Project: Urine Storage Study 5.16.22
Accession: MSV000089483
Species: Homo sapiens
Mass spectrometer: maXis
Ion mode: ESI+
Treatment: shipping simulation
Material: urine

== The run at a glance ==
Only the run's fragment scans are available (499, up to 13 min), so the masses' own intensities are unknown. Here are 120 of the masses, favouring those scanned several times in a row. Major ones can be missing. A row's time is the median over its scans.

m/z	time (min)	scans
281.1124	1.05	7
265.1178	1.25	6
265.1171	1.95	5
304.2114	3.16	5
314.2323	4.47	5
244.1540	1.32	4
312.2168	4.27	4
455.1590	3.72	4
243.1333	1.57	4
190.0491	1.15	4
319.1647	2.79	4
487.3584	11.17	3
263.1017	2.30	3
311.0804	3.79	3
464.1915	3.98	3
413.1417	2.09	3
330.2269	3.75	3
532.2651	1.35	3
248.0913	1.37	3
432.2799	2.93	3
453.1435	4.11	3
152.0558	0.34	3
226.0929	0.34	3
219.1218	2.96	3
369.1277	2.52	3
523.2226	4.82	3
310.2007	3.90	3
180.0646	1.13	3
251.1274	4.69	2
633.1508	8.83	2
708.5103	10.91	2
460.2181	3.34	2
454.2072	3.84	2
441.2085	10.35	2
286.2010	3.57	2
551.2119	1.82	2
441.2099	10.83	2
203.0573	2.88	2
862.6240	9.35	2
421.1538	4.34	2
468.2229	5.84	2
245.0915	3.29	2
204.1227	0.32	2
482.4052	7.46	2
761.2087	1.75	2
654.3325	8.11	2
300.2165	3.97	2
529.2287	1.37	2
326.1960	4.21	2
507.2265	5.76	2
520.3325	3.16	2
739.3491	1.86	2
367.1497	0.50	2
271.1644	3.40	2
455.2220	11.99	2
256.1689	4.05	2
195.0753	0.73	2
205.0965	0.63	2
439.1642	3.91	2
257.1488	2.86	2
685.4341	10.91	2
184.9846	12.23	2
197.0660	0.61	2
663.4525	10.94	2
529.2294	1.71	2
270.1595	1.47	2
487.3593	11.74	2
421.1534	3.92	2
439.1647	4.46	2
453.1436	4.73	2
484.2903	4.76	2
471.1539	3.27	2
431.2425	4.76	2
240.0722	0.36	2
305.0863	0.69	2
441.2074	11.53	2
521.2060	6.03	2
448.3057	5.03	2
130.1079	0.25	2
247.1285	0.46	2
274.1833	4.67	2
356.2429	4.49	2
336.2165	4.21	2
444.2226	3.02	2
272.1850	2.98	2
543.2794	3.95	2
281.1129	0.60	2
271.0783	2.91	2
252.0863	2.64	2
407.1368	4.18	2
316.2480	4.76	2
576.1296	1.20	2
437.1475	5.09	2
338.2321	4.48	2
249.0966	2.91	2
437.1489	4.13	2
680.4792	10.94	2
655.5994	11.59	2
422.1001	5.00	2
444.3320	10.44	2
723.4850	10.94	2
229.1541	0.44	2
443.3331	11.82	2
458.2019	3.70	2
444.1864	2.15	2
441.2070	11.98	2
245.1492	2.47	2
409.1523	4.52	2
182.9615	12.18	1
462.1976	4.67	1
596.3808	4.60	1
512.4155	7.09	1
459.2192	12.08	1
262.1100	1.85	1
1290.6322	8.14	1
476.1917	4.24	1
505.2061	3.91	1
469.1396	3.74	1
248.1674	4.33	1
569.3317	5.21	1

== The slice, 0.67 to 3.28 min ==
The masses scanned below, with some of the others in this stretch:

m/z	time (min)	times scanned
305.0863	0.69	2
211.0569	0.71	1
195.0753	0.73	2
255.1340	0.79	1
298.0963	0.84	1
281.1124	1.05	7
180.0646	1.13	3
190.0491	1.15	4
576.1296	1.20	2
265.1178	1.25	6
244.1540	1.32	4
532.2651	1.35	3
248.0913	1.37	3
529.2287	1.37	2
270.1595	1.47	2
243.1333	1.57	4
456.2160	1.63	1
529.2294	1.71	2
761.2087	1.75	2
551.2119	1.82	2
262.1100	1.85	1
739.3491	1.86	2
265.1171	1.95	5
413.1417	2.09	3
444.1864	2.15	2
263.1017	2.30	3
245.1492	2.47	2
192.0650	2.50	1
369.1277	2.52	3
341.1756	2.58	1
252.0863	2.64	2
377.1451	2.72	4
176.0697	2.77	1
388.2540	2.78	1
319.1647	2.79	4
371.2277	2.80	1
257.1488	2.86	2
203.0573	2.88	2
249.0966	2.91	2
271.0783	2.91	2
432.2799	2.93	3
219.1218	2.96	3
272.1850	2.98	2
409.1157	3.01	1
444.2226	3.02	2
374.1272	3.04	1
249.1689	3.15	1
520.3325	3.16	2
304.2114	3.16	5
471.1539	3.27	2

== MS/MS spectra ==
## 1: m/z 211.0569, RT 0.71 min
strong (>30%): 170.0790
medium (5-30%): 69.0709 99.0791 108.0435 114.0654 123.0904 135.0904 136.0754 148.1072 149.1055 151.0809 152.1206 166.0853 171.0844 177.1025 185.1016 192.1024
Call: No confident match or formula.

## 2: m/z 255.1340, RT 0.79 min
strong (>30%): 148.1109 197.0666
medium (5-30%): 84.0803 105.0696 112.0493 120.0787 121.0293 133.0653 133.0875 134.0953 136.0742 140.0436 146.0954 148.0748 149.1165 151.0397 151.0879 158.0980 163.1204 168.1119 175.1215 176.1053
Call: Peaks explained: 175.1215 C11H15N2+, 148.1109 C10H14N+, 146.0954 C10H12N+, 134.0953 C9H12N+, 105.0696 C8H9+, 84.0803 C5H10N+. Ion C12H19N2O4+, likely [M+H]+ of C12H18N2O4; structure open. (p = 0.83)

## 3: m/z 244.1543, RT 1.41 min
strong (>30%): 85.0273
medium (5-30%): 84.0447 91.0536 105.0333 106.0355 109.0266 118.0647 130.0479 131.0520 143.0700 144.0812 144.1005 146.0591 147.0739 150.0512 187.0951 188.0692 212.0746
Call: Fragments: 85.0273 C4H5O2+, 84.0447 C4H6NO+. The ion is C12H22NO4+. (p = 1.00) Class: Fatty Acyls.

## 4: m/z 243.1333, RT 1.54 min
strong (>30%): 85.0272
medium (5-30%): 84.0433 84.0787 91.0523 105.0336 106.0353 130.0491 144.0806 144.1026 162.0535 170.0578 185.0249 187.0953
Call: Fragment formulas: 187.0953 C9H15O4+, 144.0806 C10H10N+, 130.0491 C5H8NO3+, 105.0336 C7H5O+, 85.0272 C4H5O2+, 84.0433 C4H6NO+. The ion is C11H19N2O4+. (p = 0.99).
Ranked candidates for C11H18N2O4 [M+H]+: 0.11 5-amino-2-(hex-2-enoylamino)-5-oxopentanoic acid, CCCC=CC(=O)NC(CCC(N)=O)C(=O)O (in silico); 0.89 none of these

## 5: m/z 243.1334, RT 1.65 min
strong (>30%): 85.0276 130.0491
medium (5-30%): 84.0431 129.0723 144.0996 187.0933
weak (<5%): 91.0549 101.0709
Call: Assigned ions: 130.0491 C5H8NO3+, 85.0276 C4H5O2+, 84.0431 C4H6NO+. The ion is C11H19N2O4+. (p = 0.99).
Ranked candidates for C11H18N2O4 [M+H]+: 0.11 5-amino-2-(hex-2-enoylamino)-5-oxopentanoic acid, CCCC=CC(=O)NC(CCC(N)=O)C(=O)O (in silico); 0.89 none of these

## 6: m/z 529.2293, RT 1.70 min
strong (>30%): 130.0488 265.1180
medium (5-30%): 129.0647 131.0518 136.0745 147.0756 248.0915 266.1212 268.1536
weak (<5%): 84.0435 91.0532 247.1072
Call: Assigned product ions: 268.1536 C14H22NO4+, 265.1180 C13H17N2O4+, 130.0488 C5H8NO3+. The ion is C26H33N4O8+. (p = 1.00) Class: Carboxylic acids and derivatives.

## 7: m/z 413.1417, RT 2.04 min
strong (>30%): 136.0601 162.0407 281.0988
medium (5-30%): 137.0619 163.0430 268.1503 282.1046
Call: N6-Threonylcarbamoyladenosine, C15H20N6O8, [M+H]+, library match (level 2). SMILES CC(O)C(NC(=O)Nc1ncnc2c1ncn2C1OC(CO)C(O)C1O)C(=O)O Isomers are not excluded.

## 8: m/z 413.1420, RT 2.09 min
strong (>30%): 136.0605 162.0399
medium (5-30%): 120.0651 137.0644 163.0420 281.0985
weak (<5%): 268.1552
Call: The precursor loses C5H8O4 (an anhydropentose) to 281.0985. C15H20N6O8, seen as [M+H]+. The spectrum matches N6-Threonylcarbamoyladenosine, C1(n2cnc3c(NC(=O)NC(C(=O)O)C(C)O)ncnc32)OC(CO)C(O)C1O (MSI level 2). Belongs to Nucleosides, nucleotides, and analogues > Purine nucleosides.

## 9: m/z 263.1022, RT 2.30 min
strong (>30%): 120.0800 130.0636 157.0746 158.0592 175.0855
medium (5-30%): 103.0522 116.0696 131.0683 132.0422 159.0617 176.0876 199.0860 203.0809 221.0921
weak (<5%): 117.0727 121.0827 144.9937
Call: Assigned ions: 175.0855 C10H11N2O+, 158.0592 C10H8NO+, 157.0746 C10H9N2+, 130.0636 C9H8N+, 120.0800 C8H10N+, 116.0696 C5H10NO2+. Ion C13H15N2O4+, likely [M+H]+ of C13H14N2O4; structure open. (p = 0.97)

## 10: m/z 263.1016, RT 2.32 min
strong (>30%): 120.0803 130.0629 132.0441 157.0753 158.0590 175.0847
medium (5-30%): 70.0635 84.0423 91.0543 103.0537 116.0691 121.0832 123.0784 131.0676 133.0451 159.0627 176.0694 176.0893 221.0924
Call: Fragments: 175.0847 C10H11N2O+, 158.0590 C10H8NO+, 157.0753 C10H9N2+, 132.0441 C8H6NO+, 120.0803 C8H10N+, 116.0691 C5H10NO2+. Ion C13H15N2O4+, likely [M+H]+ of C13H14N2O4; structure open. (p = 0.98). Class: Indoles and derivatives.
Ranked candidates for C13H14N2O4 [M+H]+: 0.40 2-acetamido-3-(2-oxo-1,3-dihydroindol-3-yl)propanoic acid, CC(=O)NC(CC1C(=O)Nc2ccccc21)C(=O)O; 0.17 CC(=O)N1C(C(=O)O)CC2(O)c3ccccc3NC12; 0.03 2-acetamido-3-(4-hydroxy-1H-indol-3-yl)propanoic acid, CC(=O)NC(Cc1c[nH]c2cccc(O)c12)C(=O)O; 0.40 none of these

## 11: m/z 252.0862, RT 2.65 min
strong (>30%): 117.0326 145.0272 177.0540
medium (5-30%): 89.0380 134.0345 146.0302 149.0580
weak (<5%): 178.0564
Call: Fragments: 177.0540 C10H9O3+, 149.0580 C9H9O2+, 145.0272 C9H5O2+, 117.0326 C8H5O+, 89.0380 C7H5+. The ion is C12H14NO5+. (p = 0.99)

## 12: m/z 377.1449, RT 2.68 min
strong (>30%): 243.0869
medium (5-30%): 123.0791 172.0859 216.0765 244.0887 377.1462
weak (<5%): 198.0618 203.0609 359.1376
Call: Peaks explained: 243.0869 C12H11N4O2+, 172.0859 C10H10N3+. [M+H]+ of C17H20N4O6: Riboflavin, Cc1cc2nc3c(=O)[nH]c(=O)nc-3n(CC(O)C(O)C(O)CO)c2cc1C. (p = 0.94). Class: Pteridines and derivatives.
Ranked candidates for C17H20N4O6 [M+H]+: 0.94 Riboflavin, Cc1cc2nc3c(=O)[nH]c(=O)nc-3n(CC(O)C(O)C(O)CO)c2cc1C; 0.06 none of these

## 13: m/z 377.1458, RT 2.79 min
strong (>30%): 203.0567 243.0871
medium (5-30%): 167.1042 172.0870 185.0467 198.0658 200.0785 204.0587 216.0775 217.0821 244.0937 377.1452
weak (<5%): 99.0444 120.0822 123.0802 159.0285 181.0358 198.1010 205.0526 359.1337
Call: Losses: H2O (water) to 359.1337. [M+H]+ of C17H20N4O6. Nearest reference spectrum Riboflavin, [nH]1c(=O)nc2n(CC(O)C(O)C(O)CO)c3cc(C)c(C)cc3nc-2c1=O; the fit is partial, so an isomer is as likely. Class: Organoheterocyclic compounds > Pteridines and derivatives.

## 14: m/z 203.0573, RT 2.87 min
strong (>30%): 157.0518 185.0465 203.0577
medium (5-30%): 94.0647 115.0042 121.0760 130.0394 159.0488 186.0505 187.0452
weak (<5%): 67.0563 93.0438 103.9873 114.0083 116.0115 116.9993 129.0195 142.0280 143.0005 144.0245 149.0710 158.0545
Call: Assigned ions: 185.0465 C8H10ClN2O+, 157.0518 C7H10ClN2+. Ion C8H12ClN2O2+, likely [M+H]+ of C8H11ClN2O2; structure open. (p = 0.96). Class: Azoles.
Ranked candidates for C8H11ClN2O2 [M+H]+: 0.41 2-butyl-5-chloro-1H-imidazole-4-carboxylic acid, CCCCc1nc(C(=O)O)c(Cl)[nH]1; 0.59 none of these

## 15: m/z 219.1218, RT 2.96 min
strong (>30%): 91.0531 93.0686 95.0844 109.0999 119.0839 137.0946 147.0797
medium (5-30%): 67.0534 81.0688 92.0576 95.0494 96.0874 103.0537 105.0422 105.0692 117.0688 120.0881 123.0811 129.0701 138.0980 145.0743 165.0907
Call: Assigned ions: 119.0839 C9H11+, 91.0531 C7H7+. Ion C10H19O5+, likely [M+H]+ of C10H18O5; structure open. (p = 0.99).
Ranked candidates for C10H18O5 [M+H]+: 0.07 5-Hydroxysebacate, O=C(O)CCCCC(O)CCCC(=O)O; 0.04 Hydroxysebacic acid, O=C(O)CCCCCCC(O)CC(=O)O; 0.89 none of these

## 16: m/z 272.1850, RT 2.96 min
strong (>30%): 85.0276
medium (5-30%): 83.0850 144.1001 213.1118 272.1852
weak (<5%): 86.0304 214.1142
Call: Peaks explained: 213.1118 C11H17O4+, 144.1001 C7H14NO2+, 85.0276 C4H5O2+, 83.0850 C6H11+. Lipid: CAR 7:1 (C14H25NO4, [M+H]+).

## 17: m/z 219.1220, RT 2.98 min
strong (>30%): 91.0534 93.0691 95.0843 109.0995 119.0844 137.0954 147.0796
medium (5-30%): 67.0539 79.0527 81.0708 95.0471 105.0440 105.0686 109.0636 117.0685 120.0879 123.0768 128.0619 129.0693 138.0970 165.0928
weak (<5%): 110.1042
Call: Assigned ions: 137.0954 C9H13O+, 119.0844 C9H11+, 109.0995 C8H13+, 95.0843 C7H11+, 93.0691 C7H9+, 91.0534 C7H7+. Ion C10H19O5+, likely [M+H]+ of C10H18O5; structure open. (p = 0.99).
Ranked candidates for C10H18O5 [M+H]+: 0.07 5-Hydroxysebacate, O=C(O)CCCCC(O)CCCC(=O)O; 0.04 Hydroxysebacic acid, O=C(O)CCCCCCC(O)CC(=O)O; 0.89 none of these

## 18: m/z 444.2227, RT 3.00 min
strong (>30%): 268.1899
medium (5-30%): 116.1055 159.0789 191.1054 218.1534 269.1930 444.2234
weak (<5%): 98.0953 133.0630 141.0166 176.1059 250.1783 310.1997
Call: Peaks explained: 268.1899 C15H26NO3+, 218.1534 C14H20NO+, 191.1054 C12H15O2+, 159.0789 C11H11O+, 116.1055 C6H14NO+, 98.0953 C6H12N+. Ion C21H34NO9+, likely [M+H]+ of C21H33NO9; structure open. (p = 0.99).
Ranked candidates for C21H33NO9 [M+H]+: 0.22 COCCc1ccc(OCC(CNC(C)C)OC2OC(C(=O)O)C(O)C(O)C2O)cc1 (in silico); 0.78 none of these

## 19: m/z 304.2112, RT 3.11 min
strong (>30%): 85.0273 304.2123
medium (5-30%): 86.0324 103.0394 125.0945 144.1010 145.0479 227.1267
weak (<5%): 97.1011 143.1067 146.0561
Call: Fragments: 227.1267 C12H19O4+, 145.0479 C6H9O4+, 144.1010 C7H14NO2+, 125.0945 C8H13O+, 103.0394 C4H7O3+, 85.0273 C4H5O2+. Fragments are those of a acylcarnitine. Mass fits CAR 8:0;O, C15H29NO5, as [M+H]+. The places of the oxygens and of any double bond are not determined.

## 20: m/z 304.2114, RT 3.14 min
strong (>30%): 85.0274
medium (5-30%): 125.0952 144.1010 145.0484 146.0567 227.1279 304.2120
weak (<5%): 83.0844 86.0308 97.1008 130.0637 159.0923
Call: Fragments: 145.0484 C6H9O4+, 144.1010 C7H14NO2+, 125.0952 C8H13O+, 85.0274 C4H5O2+. Lipid: CAR 8:0;O (C15H29NO5, [M+H]+). The places of the oxygens and of any double bond are not determined.

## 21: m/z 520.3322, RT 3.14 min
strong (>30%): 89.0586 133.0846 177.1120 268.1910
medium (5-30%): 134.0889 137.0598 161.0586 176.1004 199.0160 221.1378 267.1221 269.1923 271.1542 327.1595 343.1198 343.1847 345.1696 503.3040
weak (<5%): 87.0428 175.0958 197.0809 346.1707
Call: Likely undecaethylene glycol, OCCOCCOCCOCCOCCOCCOCCOCCOCCOCCOCCO (C22H46O12, [M+NH4]+). A better scan would help confirm this. (p = 0.78).
Ranked candidates for C22H46O12 [M+NH4]+: 0.78 undecaethylene glycol, OCCOCCOCCOCCOCCOCCOCCOCCOCCOCCOCCO; 0.06 CCOC(O)COCCOCCOCCOCCOCCOCCOCCOCCOCCO; 0.16 none of these

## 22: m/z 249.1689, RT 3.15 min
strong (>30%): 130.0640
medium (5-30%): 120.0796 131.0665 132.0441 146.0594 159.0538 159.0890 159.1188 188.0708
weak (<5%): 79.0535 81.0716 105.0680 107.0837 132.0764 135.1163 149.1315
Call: By mass alone: 130.0640 C9H8N+, 120.0796 C8H10N+. Often a marker: 130.0640 (indole methylene); isomers are possible.

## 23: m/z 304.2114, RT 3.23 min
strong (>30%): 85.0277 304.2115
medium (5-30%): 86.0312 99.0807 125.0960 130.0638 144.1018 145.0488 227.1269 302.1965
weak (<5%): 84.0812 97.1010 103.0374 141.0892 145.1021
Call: Fragment formulas: 144.1018 C7H14NO2+, 130.0638 C9H8N+, 85.0277 C4H5O2+. Fragments are those of a acylcarnitine. Mass fits CAR 8:0;O, C15H29NO5, as [M+H]+. The places of the oxygens and of any double bond are not determined.

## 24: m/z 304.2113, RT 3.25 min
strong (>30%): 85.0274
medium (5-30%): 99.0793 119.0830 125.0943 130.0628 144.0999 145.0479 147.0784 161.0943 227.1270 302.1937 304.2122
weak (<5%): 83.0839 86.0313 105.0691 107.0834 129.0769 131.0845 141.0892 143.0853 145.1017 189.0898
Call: Fragment formulas: 161.0943 C11H13O+, 145.0479 C6H9O4+, 99.0793 C6H11O+, 85.0274 C4H5O2+. Lipid: CAR 8:0;O (C15H29NO5, [M+H]+). Only the carbons, unsaturation and extra oxygens of the chain are known.

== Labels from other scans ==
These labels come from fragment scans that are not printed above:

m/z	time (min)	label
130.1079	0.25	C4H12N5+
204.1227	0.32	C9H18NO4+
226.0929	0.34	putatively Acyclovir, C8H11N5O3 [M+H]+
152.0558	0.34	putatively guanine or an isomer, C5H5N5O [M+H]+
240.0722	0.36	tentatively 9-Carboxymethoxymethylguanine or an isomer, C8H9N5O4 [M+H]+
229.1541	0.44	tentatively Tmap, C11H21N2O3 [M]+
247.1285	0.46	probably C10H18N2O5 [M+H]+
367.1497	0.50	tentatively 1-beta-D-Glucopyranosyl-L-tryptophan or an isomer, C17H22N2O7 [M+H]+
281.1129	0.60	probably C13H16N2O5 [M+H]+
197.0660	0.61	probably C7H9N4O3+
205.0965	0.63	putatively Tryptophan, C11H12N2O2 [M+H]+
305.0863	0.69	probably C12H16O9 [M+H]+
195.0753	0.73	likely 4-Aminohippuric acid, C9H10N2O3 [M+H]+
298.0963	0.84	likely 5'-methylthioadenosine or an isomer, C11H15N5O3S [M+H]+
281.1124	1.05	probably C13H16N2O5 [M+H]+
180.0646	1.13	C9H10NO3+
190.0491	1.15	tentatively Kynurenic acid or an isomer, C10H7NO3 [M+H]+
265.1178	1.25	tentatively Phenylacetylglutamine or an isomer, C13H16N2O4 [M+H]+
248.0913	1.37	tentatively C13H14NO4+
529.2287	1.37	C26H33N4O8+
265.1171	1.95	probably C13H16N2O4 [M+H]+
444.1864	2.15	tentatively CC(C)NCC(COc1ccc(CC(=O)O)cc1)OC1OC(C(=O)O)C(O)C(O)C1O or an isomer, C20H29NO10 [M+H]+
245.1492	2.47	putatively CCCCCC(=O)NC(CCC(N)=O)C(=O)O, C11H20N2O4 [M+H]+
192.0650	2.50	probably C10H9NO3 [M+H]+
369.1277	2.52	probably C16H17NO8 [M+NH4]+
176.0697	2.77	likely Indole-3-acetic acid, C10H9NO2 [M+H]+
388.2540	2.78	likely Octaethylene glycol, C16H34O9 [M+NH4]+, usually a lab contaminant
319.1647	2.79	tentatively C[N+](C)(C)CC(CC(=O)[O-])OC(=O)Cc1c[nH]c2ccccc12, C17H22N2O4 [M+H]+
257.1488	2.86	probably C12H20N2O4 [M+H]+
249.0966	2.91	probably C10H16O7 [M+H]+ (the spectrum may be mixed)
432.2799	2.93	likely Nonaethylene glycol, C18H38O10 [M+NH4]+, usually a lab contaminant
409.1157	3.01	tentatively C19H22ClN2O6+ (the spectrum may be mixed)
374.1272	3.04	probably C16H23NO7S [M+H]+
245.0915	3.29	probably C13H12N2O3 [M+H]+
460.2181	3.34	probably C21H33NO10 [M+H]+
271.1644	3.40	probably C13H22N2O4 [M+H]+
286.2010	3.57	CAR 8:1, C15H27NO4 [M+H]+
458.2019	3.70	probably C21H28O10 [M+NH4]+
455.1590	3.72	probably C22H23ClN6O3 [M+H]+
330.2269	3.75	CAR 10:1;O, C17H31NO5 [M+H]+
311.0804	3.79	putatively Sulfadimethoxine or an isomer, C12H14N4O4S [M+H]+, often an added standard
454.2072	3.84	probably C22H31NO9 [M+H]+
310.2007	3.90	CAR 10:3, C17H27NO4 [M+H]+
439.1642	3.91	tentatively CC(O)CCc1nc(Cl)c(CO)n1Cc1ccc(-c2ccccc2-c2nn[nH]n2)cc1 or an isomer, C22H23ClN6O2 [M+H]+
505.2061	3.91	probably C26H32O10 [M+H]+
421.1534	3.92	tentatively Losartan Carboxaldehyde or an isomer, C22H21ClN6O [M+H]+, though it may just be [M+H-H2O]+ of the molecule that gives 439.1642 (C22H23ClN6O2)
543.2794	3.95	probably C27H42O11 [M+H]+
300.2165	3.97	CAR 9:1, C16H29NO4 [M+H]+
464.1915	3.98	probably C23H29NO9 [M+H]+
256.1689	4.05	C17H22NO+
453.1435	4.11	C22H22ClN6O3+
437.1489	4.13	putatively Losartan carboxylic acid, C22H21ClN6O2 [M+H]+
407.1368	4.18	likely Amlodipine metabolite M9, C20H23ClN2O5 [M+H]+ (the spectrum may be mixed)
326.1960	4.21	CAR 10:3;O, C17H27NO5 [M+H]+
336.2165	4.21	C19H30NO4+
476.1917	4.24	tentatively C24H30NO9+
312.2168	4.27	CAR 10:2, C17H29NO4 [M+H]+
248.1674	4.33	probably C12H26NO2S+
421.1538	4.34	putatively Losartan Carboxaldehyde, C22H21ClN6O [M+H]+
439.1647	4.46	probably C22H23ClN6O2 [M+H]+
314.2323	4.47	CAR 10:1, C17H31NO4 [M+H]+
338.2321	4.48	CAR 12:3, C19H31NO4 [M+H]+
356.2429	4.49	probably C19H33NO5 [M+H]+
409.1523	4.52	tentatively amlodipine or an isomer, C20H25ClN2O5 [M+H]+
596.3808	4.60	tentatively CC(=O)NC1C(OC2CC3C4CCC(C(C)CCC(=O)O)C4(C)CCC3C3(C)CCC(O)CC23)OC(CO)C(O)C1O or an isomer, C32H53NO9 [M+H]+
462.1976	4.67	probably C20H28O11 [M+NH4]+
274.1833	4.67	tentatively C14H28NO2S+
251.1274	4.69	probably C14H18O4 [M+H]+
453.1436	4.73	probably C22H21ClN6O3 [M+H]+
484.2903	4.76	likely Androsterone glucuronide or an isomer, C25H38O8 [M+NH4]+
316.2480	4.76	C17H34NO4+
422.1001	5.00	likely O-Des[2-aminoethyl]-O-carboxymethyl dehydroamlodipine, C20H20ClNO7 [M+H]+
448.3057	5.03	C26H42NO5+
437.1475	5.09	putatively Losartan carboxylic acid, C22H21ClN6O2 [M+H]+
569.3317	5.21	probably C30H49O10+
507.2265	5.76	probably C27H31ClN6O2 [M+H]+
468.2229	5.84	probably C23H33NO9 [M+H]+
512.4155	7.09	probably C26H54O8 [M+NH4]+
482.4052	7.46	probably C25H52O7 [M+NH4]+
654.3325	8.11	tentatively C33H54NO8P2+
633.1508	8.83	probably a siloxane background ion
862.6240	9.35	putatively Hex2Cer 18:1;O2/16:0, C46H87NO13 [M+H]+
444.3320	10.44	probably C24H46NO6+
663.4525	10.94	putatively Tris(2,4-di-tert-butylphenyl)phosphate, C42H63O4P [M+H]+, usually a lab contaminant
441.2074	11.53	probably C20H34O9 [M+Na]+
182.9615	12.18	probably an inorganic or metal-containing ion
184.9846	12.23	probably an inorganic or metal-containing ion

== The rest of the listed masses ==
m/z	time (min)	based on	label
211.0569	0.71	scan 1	unknown
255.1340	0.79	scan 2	probably C12H18N2O4 [M+H]+
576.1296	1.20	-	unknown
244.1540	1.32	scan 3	C12H22NO4+
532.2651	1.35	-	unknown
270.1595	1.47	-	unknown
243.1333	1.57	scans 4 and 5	C11H19N2O4+
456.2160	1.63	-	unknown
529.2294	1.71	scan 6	C26H33N4O8+
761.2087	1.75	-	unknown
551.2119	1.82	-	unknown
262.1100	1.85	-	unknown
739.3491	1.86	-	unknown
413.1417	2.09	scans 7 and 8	putatively N6-Threonylcarbamoyladenosine, C15H20N6O8 [M+H]+
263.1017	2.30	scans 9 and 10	probably C13H14N2O4 [M+H]+
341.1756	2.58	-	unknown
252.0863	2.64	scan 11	C12H14NO5+
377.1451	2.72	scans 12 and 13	Riboflavin, C17H20N4O6 [M+H]+
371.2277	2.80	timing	probably [M+H]+ of the molecule that gives 388.2540 (likely Octaethylene glycol), usually a lab contaminant
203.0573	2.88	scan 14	probably C8H11ClN2O2 [M+H]+
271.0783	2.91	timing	probably [M+Na]+ of the molecule that gives 249.0966 (C10H16O7)
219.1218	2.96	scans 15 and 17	probably C10H18O5 [M+H]+
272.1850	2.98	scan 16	CAR 7:1, C14H25NO4 [M+H]+
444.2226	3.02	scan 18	probably C21H33NO9 [M+H]+
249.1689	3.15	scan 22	unknown
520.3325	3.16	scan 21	likely undecaethylene glycol, C22H46O12 [M+NH4]+, usually a lab contaminant
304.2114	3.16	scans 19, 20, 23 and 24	CAR 8:0;O, C15H29NO5 [M+H]+
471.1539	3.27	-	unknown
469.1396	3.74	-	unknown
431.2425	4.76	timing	probably [M+H-2H2O]+ of the molecule that gives 484.2903 (likely Androsterone glucuronide or an isomer)
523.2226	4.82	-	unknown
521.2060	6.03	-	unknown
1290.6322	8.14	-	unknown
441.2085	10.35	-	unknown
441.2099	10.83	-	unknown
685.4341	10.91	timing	probably [M+Na]+ of the molecule that gives 663.4525 (putatively Tris(2,4-di-tert-butylphenyl)phosphate), usually a lab contaminant
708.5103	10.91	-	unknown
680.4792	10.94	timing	probably [M+NH4]+ of the molecule that gives 663.4525 (putatively Tris(2,4-di-tert-butylphenyl)phosphate), usually a lab contaminant
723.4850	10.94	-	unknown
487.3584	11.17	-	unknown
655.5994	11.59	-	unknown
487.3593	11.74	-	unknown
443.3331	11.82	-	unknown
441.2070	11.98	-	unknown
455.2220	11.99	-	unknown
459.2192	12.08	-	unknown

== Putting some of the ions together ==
- At 2.78 min, 2 masses probably come from one molecule, likely Octaethylene glycol (C16H34O9), usually a lab contaminant: 388.2540 [M+NH4]+ and 371.2277 [M+H]+.
- At 2.91 min, 2 masses probably come from one molecule, C10H16O7: 249.0966 [M+H]+ and 271.0783 [M+Na]+.
- At 4.76 min, 2 masses probably come from one molecule, likely Androsterone glucuronide or an isomer (C25H38O8): 484.2903 [M+NH4]+ and 431.2425 [M+H-2H2O]+.
- At 10.94 min, 3 masses probably come from one molecule, putatively Tris(2,4-di-tert-butylphenyl)phosphate (C42H63O4P), usually a lab contaminant: 663.4525 [M+H]+, 685.4341 [M+Na]+ and 680.4792 [M+NH4]+.